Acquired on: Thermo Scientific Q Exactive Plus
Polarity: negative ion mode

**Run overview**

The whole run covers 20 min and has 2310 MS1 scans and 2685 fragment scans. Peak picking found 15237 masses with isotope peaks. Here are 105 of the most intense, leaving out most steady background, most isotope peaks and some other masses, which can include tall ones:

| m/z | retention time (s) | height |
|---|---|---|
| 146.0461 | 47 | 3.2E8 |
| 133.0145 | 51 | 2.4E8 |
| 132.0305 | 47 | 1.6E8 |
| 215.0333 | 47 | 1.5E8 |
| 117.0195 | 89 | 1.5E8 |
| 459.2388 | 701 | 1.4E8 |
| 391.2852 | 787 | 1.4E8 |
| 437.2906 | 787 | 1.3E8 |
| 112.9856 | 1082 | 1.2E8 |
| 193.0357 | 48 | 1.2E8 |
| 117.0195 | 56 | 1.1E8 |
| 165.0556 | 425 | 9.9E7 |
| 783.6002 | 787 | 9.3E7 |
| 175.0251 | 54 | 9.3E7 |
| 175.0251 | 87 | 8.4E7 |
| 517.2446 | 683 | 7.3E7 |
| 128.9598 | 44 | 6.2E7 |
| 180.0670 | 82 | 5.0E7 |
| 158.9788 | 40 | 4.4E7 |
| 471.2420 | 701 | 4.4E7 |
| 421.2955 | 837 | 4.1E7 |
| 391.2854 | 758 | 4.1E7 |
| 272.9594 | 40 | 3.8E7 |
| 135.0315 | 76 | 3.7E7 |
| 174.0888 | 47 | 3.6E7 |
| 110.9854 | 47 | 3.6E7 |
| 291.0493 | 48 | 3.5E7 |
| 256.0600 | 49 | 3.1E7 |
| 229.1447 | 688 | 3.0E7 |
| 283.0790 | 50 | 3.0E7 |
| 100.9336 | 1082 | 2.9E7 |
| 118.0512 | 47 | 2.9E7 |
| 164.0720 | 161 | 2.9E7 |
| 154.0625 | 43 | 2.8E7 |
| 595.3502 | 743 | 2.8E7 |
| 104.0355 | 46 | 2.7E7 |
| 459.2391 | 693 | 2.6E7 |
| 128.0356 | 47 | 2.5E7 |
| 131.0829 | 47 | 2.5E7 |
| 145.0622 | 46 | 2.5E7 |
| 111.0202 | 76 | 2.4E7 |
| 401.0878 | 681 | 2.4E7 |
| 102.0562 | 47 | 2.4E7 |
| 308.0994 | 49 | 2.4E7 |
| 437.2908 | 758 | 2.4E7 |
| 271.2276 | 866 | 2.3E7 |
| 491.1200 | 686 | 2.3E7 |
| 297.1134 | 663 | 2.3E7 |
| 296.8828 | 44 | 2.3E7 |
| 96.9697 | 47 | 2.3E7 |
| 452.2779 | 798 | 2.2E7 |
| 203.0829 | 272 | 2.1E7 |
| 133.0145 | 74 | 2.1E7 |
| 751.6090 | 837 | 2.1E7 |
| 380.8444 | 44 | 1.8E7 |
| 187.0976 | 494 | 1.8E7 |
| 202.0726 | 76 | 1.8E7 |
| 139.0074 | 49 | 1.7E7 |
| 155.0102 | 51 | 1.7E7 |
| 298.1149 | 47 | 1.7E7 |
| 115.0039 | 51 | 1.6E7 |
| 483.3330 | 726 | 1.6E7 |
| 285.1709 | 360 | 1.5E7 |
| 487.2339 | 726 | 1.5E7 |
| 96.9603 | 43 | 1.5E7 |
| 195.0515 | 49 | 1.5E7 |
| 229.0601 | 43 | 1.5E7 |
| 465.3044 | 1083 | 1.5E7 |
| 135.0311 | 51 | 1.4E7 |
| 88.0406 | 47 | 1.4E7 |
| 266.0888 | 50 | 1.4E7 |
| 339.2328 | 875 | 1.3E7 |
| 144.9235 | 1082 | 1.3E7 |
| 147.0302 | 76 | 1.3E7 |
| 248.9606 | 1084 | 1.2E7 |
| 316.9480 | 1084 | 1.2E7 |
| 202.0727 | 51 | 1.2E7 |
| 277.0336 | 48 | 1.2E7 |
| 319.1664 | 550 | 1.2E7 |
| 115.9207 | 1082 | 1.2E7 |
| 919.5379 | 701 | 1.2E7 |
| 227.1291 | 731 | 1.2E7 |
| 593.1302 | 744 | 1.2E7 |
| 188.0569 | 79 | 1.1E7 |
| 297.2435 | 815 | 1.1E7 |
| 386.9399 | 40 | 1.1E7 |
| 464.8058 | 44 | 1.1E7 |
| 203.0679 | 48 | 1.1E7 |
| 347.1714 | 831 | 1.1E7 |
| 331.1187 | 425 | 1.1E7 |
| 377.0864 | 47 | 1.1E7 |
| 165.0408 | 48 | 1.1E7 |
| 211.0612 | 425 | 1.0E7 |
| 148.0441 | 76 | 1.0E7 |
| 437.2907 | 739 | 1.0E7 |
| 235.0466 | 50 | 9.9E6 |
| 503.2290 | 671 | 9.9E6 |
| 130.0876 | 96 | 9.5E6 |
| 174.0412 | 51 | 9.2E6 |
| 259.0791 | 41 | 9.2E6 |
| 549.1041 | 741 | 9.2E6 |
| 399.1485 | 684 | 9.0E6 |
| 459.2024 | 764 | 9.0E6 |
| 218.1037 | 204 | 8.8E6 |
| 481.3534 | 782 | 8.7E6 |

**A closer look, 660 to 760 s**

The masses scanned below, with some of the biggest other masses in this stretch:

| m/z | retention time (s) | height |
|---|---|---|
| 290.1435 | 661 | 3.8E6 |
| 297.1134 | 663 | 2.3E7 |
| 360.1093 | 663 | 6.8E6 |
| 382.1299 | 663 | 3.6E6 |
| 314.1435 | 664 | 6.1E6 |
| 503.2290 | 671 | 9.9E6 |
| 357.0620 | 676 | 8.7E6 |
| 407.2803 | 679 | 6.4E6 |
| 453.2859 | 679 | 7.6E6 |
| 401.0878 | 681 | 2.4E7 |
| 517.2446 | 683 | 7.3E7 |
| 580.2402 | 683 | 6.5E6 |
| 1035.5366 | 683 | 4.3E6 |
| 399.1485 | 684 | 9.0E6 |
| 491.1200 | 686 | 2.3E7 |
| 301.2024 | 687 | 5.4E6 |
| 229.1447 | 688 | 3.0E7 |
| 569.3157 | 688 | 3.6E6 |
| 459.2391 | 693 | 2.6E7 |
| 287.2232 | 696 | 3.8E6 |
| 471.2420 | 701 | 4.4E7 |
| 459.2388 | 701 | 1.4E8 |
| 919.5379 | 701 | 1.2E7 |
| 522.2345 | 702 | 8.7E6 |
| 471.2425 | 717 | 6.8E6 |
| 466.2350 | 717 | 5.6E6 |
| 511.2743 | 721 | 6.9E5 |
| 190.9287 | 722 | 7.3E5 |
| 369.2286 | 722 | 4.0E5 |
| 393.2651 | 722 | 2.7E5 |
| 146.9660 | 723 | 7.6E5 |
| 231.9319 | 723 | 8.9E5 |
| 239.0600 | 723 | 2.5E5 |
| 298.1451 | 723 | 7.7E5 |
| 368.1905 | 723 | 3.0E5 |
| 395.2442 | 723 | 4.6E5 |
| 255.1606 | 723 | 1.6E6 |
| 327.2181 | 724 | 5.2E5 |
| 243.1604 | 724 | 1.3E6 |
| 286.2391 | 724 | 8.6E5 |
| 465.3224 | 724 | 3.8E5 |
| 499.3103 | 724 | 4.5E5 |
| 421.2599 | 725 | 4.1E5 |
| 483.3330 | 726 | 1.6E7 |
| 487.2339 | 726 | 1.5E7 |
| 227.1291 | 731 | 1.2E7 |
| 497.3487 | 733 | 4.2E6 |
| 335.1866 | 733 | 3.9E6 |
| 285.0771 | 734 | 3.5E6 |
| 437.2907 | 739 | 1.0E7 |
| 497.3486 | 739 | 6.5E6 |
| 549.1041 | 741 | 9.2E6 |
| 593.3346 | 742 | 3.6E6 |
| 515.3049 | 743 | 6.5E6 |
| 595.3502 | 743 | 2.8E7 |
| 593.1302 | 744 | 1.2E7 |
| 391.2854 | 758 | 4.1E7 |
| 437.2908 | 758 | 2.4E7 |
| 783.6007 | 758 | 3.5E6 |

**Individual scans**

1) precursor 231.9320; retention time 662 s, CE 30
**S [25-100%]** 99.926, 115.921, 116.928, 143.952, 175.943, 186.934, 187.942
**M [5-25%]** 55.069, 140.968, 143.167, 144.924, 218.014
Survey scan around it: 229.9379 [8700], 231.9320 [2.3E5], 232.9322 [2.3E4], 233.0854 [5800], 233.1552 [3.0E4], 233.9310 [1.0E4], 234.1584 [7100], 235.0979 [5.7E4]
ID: Reads as inorganic or metal-containing ion. Confidence 0.80.

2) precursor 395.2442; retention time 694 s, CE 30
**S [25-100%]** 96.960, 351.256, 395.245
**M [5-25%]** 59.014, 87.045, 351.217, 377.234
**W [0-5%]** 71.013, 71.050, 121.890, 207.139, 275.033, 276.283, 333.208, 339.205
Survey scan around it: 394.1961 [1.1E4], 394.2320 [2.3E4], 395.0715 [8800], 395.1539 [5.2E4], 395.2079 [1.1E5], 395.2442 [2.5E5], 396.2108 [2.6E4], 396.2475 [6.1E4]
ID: Tentative composition C22H35O6-.

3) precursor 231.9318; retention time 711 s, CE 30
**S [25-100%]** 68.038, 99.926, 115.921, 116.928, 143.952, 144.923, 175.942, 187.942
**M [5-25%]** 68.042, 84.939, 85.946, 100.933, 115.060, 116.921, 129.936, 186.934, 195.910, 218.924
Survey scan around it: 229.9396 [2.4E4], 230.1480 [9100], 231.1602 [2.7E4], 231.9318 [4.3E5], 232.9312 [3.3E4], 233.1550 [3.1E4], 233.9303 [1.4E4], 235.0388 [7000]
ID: Reads as inorganic or metal-containing ion. Confidence 0.80.

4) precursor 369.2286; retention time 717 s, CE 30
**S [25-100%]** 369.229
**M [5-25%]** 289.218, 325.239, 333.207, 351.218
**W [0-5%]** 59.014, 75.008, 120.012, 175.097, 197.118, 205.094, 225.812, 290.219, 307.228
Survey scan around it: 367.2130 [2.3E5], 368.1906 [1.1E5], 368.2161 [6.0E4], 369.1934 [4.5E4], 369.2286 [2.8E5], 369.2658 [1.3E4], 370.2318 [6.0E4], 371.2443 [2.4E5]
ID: Likely formula C20H34O6 ([M-H]-, ion C20H33O6-). Confidence 0.99.
Possible structures for C20H34O6 [M-H]- (probability): 7,14-dioxoicosanedioic acid, O=C(O)CCCCCC(=O)CCCCCCC(=O)CCCCCC(=O)O (0.20) | prostaglandin G1, CCCCCC(C=CC1C2CC(OO2)C1CCCCCCC(=O)O)OO (0.13) | O=C(O)CCCCCCC1OC1CCC1OC1CCCCCCC(=O)O (0.05) | something else (0.62)
Fragment ions: 59.014 C2H3O2- | 75.008 C2H3O3- | 175.097 C8H15O4- | 197.118 C11H17O3- | 289.218 C19H29O2- (CH4O4 lost) | 307.228 C19H31O3- (CH2O3 lost) | 325.239 C19H33O4- (CO2 lost) | 333.207 C20H29O4- (2 H2O lost) | 351.218 C20H31O5- (H2O lost) | 369.229 C20H33O6- (precursor)

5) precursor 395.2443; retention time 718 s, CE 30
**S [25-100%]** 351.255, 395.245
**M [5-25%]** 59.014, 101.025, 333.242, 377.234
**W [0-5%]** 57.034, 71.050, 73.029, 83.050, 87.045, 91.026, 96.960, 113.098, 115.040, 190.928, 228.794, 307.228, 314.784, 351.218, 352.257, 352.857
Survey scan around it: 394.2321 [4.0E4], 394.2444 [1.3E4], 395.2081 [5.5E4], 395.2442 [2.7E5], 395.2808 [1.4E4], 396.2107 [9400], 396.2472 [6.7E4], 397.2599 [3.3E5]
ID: Likely formula C22H36O6 ([M-H]-, ion C22H35O6-). Confidence 0.79.
Possible structures for C22H36O6 [M-H]- (probability): Rollicosin, CC1C=C(CC(O)CCCCCCCCCCC(O)C2CCC(=O)O2)C(=O)O1 (0.26) | CCCCCC1(C=CC2C(O)CC(O)C2CC=CCCCC(=O)O)OCCO1 (0.06) | O=C(O)CCC(O)C=CCC1C(O)CC(O)C1C=CC(O)CC1CCCCC1 (in silico) (0.03) | something else (0.65)
Fragment ions: 57.034 C3H5O- | 59.014 C2H3O2- | 71.050 C4H7O- | 73.029 C3H5O2- | 83.050 C5H7O- | 87.045 C4H7O2- | 101.025 C4H5O3- | 113.098 C7H13O- | 115.040 C5H7O3- | 307.228 C19H31O3- (C3H4O3 lost) | 333.242 C21H33O3- (CH2O3 lost) | 351.218 C20H31O5- (C2H4O lost) | 351.255 C21H35O4- (CO2 lost) | 377.234 C22H33O5- (H2O lost) | 395.245 C22H35O6- (precursor)

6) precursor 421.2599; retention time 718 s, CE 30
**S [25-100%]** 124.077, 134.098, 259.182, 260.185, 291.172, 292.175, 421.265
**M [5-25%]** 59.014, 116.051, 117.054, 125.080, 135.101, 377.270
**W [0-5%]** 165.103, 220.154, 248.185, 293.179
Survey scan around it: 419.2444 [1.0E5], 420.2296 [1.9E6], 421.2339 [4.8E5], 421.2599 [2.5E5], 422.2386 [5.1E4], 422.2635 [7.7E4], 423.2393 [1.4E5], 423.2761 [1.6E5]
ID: Tentative composition C24H37O6-. This ion alone may not settle the call. Much of the strong signal is not assigned to this ion. The spectrum may be mixed.

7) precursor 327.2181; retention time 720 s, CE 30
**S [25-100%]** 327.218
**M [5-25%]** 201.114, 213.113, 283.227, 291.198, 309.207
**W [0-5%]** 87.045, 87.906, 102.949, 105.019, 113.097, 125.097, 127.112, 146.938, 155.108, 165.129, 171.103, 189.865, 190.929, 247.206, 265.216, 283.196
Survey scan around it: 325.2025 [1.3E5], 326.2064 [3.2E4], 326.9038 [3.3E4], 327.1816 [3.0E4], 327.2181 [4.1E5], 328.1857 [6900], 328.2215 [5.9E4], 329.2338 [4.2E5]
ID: Likely formula C18H32O5 ([M-H]-, ion C18H31O5-). Confidence 0.90.
Possible structures for C18H32O5 [M-H]- (probability): CCCCCC(O)C1C=CC(CCCCCCCC(=O)O)OO1 (0.08) | something else (0.92)
Fragment ions: 87.045 C4H7O2- | 105.019 C3H5O4- | 113.097 C7H13O- | 125.097 C8H13O- | 127.112 C8H15O- | 155.108 C9H15O2- | 165.129 C11H17O- | 171.103 C9H15O3- | 201.114 C10H17O4- | 213.113 C11H17O4- | 247.206 C17H27O- (CH4O4 lost) | 265.216 C17H29O2- (CH2O3 lost) | 283.227 C17H31O3- (CO2 lost) | 291.198 C18H27O3- (2 H2O lost) | 309.207 C18H29O4- (H2O lost) | 327.218 C18H31O5- (precursor)

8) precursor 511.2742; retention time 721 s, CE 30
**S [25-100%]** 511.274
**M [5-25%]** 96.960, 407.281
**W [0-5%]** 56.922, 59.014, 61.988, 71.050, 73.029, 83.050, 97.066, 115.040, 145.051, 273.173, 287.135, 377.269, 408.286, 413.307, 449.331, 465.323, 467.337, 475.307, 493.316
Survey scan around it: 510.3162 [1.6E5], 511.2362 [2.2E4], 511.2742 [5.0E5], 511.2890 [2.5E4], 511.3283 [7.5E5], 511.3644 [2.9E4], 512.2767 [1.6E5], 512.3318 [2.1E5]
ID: Likely formula C27H44O7S ([M-H]-, ion C27H43O7S-). Confidence 0.92.
Possible structures for C27H44O7S [M-H]- (probability): eurysterol B sulfonic acid, CC(C)CC=CC(C)C1CCC2C1(C)CCC1C23CC(O)C2(O)CC(OS(=O)(=O)O)CCC12CO3 (0.34) | CC(C)C(O)C(=O)CC(C)C1CCC2C3CC(O)C4CC(OS(=O)(=O)O)CCC4(C)C3=CCC12C (0.11) | CC(C)CC(=O)CC(C)(O)C1CCC2C3CC(O)C4CC(OS(=O)(=O)O)CCC4(C)C3=CCC21C (0.10) | CC(C)CC1OC1C(C)C1CCC2C3=CCC4C(OS(=O)(=O)O)C(O)C(O)CC4(C)C3CCC21C (0.08) | something else (0.37)
Fragment ions: 59.014 C2H3O2- | 71.050 C4H7O- | 73.029 C3H5O2- | 83.050 C5H7O- | 96.960 HO4S- | 97.066 C6H9O- | 115.040 C5H7O3- | 145.051 C6H9O4- | 377.269 C23H37O4- | 407.281 C24H39O5- | 413.307 C27H41O3- (H2O4S lost) | 511.274 C27H43O7S- (precursor)

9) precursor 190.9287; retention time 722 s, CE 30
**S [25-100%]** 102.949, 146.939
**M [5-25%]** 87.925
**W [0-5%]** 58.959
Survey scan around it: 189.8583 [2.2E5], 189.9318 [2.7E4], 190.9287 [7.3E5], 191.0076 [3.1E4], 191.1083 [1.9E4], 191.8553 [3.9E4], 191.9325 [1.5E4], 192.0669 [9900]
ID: Reads as inorganic or metal-containing ion. Confidence 0.80.

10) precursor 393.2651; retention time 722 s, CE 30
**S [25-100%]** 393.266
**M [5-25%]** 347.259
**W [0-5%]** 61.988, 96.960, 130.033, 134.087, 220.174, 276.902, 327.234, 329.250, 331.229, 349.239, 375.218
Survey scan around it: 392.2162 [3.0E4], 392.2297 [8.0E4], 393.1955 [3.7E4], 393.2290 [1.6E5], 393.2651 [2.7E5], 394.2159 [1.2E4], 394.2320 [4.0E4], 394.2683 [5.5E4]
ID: Composition C23H37O5-; not identified further. Confidence 0.95. Class: Steroids and steroid derivatives.
Fragment ions: 327.234 C22H31O2- | 329.250 C22H33O2- (CH2O2 + H2O lost) | 331.229 C21H31O3- (C2H6O2 lost) | 347.259 C22H35O3- (CH2O2 lost) | 349.239 C21H33O4- (C2H4O lost) | 393.266 C23H37O5- (precursor)

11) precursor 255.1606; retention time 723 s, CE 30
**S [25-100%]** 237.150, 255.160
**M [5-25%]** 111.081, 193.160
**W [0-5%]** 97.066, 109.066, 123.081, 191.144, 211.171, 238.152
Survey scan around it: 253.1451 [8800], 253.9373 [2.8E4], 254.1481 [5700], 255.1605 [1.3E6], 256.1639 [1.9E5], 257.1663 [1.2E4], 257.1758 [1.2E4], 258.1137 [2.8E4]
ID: Likely formula C14H24O4 ([M-H]-, ion C14H23O4-). Confidence 0.97.
Fragment ions: 97.066 C6H9O- | 111.081 C7H11O- | 123.081 C8H11O- | 193.160 C13H21O- (CH2O3 lost) | 211.171 C13H23O2- (CO2 lost) | 237.150 C14H21O3- (H2O lost) | 255.160 C14H23O4- (precursor)

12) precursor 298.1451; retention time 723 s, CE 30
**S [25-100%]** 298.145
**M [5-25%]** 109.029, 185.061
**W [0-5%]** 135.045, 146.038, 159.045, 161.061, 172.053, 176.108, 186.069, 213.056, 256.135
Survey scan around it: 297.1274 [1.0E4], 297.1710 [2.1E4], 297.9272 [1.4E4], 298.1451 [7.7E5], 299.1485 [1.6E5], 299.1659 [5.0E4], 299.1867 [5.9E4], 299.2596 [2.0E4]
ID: [M-H]- of C18H21NO3; best candidate, uncertain: O=C(C=CC=CC=Cc1ccc(O)c(O)c1)N1CCCCC1. Confidence 0.53.
Possible structures for C18H21NO3 [M-H]- (probability): O=C(C=CC=CC=Cc1ccc(O)c(O)c1)N1CCCCC1 (0.53) | something else (0.47)
Fragment ions: 109.029 C6H5O2- | 135.045 C8H7O2- | 146.038 C9H6O2-• | 159.045 C10H7O2- | 161.061 C10H9O2- | 172.053 C11H8O2-• | 176.108 C11H14NO- | 185.061 C12H9O2- | 186.069 C12H10O2-• | 213.056 C13H9O3- (C5H11N lost) | 256.135 C16H18NO2- (C2H2O lost) | 298.145 C18H20NO3- (precursor)

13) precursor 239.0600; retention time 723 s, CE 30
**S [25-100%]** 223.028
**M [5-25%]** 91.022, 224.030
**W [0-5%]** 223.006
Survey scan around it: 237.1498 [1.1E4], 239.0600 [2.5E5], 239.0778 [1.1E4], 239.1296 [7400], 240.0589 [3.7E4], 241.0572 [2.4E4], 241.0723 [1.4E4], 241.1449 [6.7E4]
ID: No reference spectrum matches. Ranked ion formulas (unconfirmed): C8H15O6S-, score 0.80. Assuming C8H15O6S-: peaks explained: 223.028 C7H11O6S-, 91.022 C3H7OS-.

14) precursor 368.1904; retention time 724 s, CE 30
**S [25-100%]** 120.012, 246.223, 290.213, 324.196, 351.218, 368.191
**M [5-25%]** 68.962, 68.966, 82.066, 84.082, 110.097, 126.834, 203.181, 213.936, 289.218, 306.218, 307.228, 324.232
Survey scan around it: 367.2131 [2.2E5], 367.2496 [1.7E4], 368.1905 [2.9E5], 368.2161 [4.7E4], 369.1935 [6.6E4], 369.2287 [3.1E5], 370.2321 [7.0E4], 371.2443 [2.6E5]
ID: Likely formula C19H31NO4S ([M-H]-, ion C19H30NO4S-). Confidence 0.91.
Possible structures for C19H31NO4S [M-H]- (probability): CC(=CCCC(C)=CCNC(CS)C(=O)O)CCC=C(C)CC(=O)O (0.17) | something else (0.83)
Fragment ions: 82.066 C5H8N- | 84.082 C5H10N- | 110.097 C7H12N- | 120.012 C3H6NO2S- | 203.181 C15H23- | 246.223 C17H28N- | 289.218 C19H29O2- (HNO2S lost) | 290.213 C18H28NO2- (CH2O2S lost) | 368.191 C19H30NO4S- (precursor)

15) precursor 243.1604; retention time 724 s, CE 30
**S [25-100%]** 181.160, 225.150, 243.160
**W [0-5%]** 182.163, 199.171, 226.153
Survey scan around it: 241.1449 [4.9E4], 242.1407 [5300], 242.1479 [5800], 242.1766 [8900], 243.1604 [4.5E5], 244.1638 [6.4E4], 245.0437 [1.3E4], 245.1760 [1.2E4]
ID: Likely Brassylic acid, O=C(O)CCCCCCCCCCCC(=O)O or a close isomer (C13H24O4, [M-H]-). Confidence 0.86.
Fragment ions: 181.160 C12H21O- (CH2O3 lost) | 225.150 C13H21O3- (H2O lost) | 243.160 C13H23O4- (precursor)

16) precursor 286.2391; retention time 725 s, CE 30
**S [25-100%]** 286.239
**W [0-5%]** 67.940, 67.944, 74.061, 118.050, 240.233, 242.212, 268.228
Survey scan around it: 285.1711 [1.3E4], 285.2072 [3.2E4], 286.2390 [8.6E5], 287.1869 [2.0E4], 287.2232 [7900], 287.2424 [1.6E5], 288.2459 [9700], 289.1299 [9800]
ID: Composition C16H32NO3-; not identified further. Confidence 1.00.
Fragment ions: 74.061 C3H8NO- | 118.050 C4H8NO3- | 240.233 C15H30NO- (CH2O2 lost) | 242.212 C14H28NO2- (C2H4O lost) | 268.228 C16H30NO2- (H2O lost) | 286.239 C16H32NO3- (precursor)

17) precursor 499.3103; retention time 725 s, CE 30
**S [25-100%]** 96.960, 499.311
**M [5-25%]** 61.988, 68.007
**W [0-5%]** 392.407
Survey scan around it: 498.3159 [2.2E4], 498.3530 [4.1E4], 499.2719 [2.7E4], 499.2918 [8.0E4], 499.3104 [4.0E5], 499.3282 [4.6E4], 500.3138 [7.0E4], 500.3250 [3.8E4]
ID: Tentative composition C27H47O6S-. Confidence 0.56. Class: Steroids and steroid derivatives.
Fragment ions: 96.960 HO4S- | 499.311 C27H47O6S- (precursor)

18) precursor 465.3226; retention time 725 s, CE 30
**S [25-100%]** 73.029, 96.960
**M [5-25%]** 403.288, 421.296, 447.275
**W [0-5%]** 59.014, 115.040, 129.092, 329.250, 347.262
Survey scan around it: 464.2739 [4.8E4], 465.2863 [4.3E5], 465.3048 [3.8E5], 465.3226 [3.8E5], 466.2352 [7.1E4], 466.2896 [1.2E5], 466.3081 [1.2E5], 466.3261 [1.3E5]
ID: Tentative composition C27H45O6-. The spectrum may be mixed.

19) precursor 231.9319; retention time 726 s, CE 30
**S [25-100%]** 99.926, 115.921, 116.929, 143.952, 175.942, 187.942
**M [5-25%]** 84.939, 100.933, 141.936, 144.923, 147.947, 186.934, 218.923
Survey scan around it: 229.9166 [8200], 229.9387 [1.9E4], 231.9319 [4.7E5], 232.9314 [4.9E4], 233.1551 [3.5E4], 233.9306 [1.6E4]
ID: Reads as inorganic or metal-containing ion. Confidence 0.80.

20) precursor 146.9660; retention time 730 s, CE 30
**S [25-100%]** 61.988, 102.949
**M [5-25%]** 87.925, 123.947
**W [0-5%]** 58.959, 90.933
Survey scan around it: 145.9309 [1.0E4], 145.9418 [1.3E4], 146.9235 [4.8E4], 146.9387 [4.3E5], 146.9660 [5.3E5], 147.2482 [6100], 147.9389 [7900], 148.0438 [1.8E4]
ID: Reads as inorganic or metal-containing ion. A better scan would help confirm this. Confidence 0.78.

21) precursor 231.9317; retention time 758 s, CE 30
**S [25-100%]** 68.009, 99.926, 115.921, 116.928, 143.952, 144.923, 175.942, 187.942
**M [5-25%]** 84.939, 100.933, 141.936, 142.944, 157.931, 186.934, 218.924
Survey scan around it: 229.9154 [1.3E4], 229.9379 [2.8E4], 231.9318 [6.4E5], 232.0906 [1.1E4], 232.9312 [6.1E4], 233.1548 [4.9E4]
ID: Reads as inorganic or metal-containing ion. Confidence 0.80.

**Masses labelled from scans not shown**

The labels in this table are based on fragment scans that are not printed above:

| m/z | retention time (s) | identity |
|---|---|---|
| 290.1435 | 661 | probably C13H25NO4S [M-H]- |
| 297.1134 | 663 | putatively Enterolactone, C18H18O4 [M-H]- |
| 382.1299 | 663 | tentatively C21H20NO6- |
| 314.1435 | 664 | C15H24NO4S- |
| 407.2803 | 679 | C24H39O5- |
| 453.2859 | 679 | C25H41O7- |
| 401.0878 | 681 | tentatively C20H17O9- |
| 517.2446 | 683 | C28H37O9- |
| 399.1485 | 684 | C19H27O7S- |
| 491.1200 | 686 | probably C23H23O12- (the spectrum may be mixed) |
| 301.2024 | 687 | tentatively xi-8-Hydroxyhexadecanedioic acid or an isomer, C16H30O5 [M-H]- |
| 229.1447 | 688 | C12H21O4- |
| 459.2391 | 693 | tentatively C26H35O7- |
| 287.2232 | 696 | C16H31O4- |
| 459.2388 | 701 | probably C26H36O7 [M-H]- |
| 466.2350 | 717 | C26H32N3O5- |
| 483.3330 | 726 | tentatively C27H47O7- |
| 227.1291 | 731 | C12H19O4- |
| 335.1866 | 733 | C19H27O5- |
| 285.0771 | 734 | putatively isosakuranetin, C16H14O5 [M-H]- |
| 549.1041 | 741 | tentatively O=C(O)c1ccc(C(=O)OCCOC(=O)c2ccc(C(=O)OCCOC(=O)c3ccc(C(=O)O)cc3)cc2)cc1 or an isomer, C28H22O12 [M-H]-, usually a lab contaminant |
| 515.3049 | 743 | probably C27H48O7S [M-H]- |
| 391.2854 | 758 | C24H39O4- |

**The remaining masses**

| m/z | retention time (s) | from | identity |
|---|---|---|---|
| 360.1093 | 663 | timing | probably [M+NO3]- of the molecule that gives 297.1134 (putatively Enterolactone) |
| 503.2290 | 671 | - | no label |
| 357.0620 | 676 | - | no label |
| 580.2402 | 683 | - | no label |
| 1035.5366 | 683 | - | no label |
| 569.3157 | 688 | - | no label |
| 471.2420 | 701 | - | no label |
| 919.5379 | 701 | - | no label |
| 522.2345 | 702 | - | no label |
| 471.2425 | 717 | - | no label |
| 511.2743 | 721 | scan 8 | probably C27H44O7S [M-H]- |
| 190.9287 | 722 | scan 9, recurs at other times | probably an inorganic or metal-containing ion (perhaps background, or a peak's tail) |
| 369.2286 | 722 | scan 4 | probably C20H34O6 [M-H]- |
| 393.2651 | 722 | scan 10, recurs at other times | C23H37O5- (perhaps background, or a peak's tail) |
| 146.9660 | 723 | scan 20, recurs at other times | probably an inorganic or metal-containing ion (perhaps background, or a peak's tail) |
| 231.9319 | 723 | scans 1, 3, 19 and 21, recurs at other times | probably an inorganic or metal-containing ion (perhaps background, or a peak's tail) |
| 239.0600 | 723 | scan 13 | no label |
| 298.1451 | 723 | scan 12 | tentatively O=C(C=CC=CC=Cc1ccc(O)c(O)c1)N1CCCCC1, C18H21NO3 [M-H]- |
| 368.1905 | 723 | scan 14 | probably C19H31NO4S [M-H]- |
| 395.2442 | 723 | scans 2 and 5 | probably C22H36O6 [M-H]- |
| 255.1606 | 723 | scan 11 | probably C14H24O4 [M-H]- |
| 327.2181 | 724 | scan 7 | probably C18H32O5 [M-H]- |
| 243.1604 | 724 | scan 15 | likely Brassylic acid or an isomer, C13H24O4 [M-H]-, usually a lab contaminant |
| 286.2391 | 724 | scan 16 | C16H32NO3- |
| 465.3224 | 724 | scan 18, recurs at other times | tentatively C27H45O6- (the spectrum may be mixed) (perhaps background, or a peak's tail) |
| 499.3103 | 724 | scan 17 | tentatively C27H47O6S- |
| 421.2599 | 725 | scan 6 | tentatively C24H37O6- (the spectrum may be mixed) |
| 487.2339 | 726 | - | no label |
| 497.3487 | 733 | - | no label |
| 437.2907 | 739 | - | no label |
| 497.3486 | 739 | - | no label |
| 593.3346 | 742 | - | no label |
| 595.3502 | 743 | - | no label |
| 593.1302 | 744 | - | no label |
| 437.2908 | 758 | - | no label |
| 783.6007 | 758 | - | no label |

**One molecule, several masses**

- At 663 s, 2 masses probably come from one molecule, putatively Enterolactone (C18H18O4): 297.1134 [M-H]- and 360.1093 [M+NO3]-.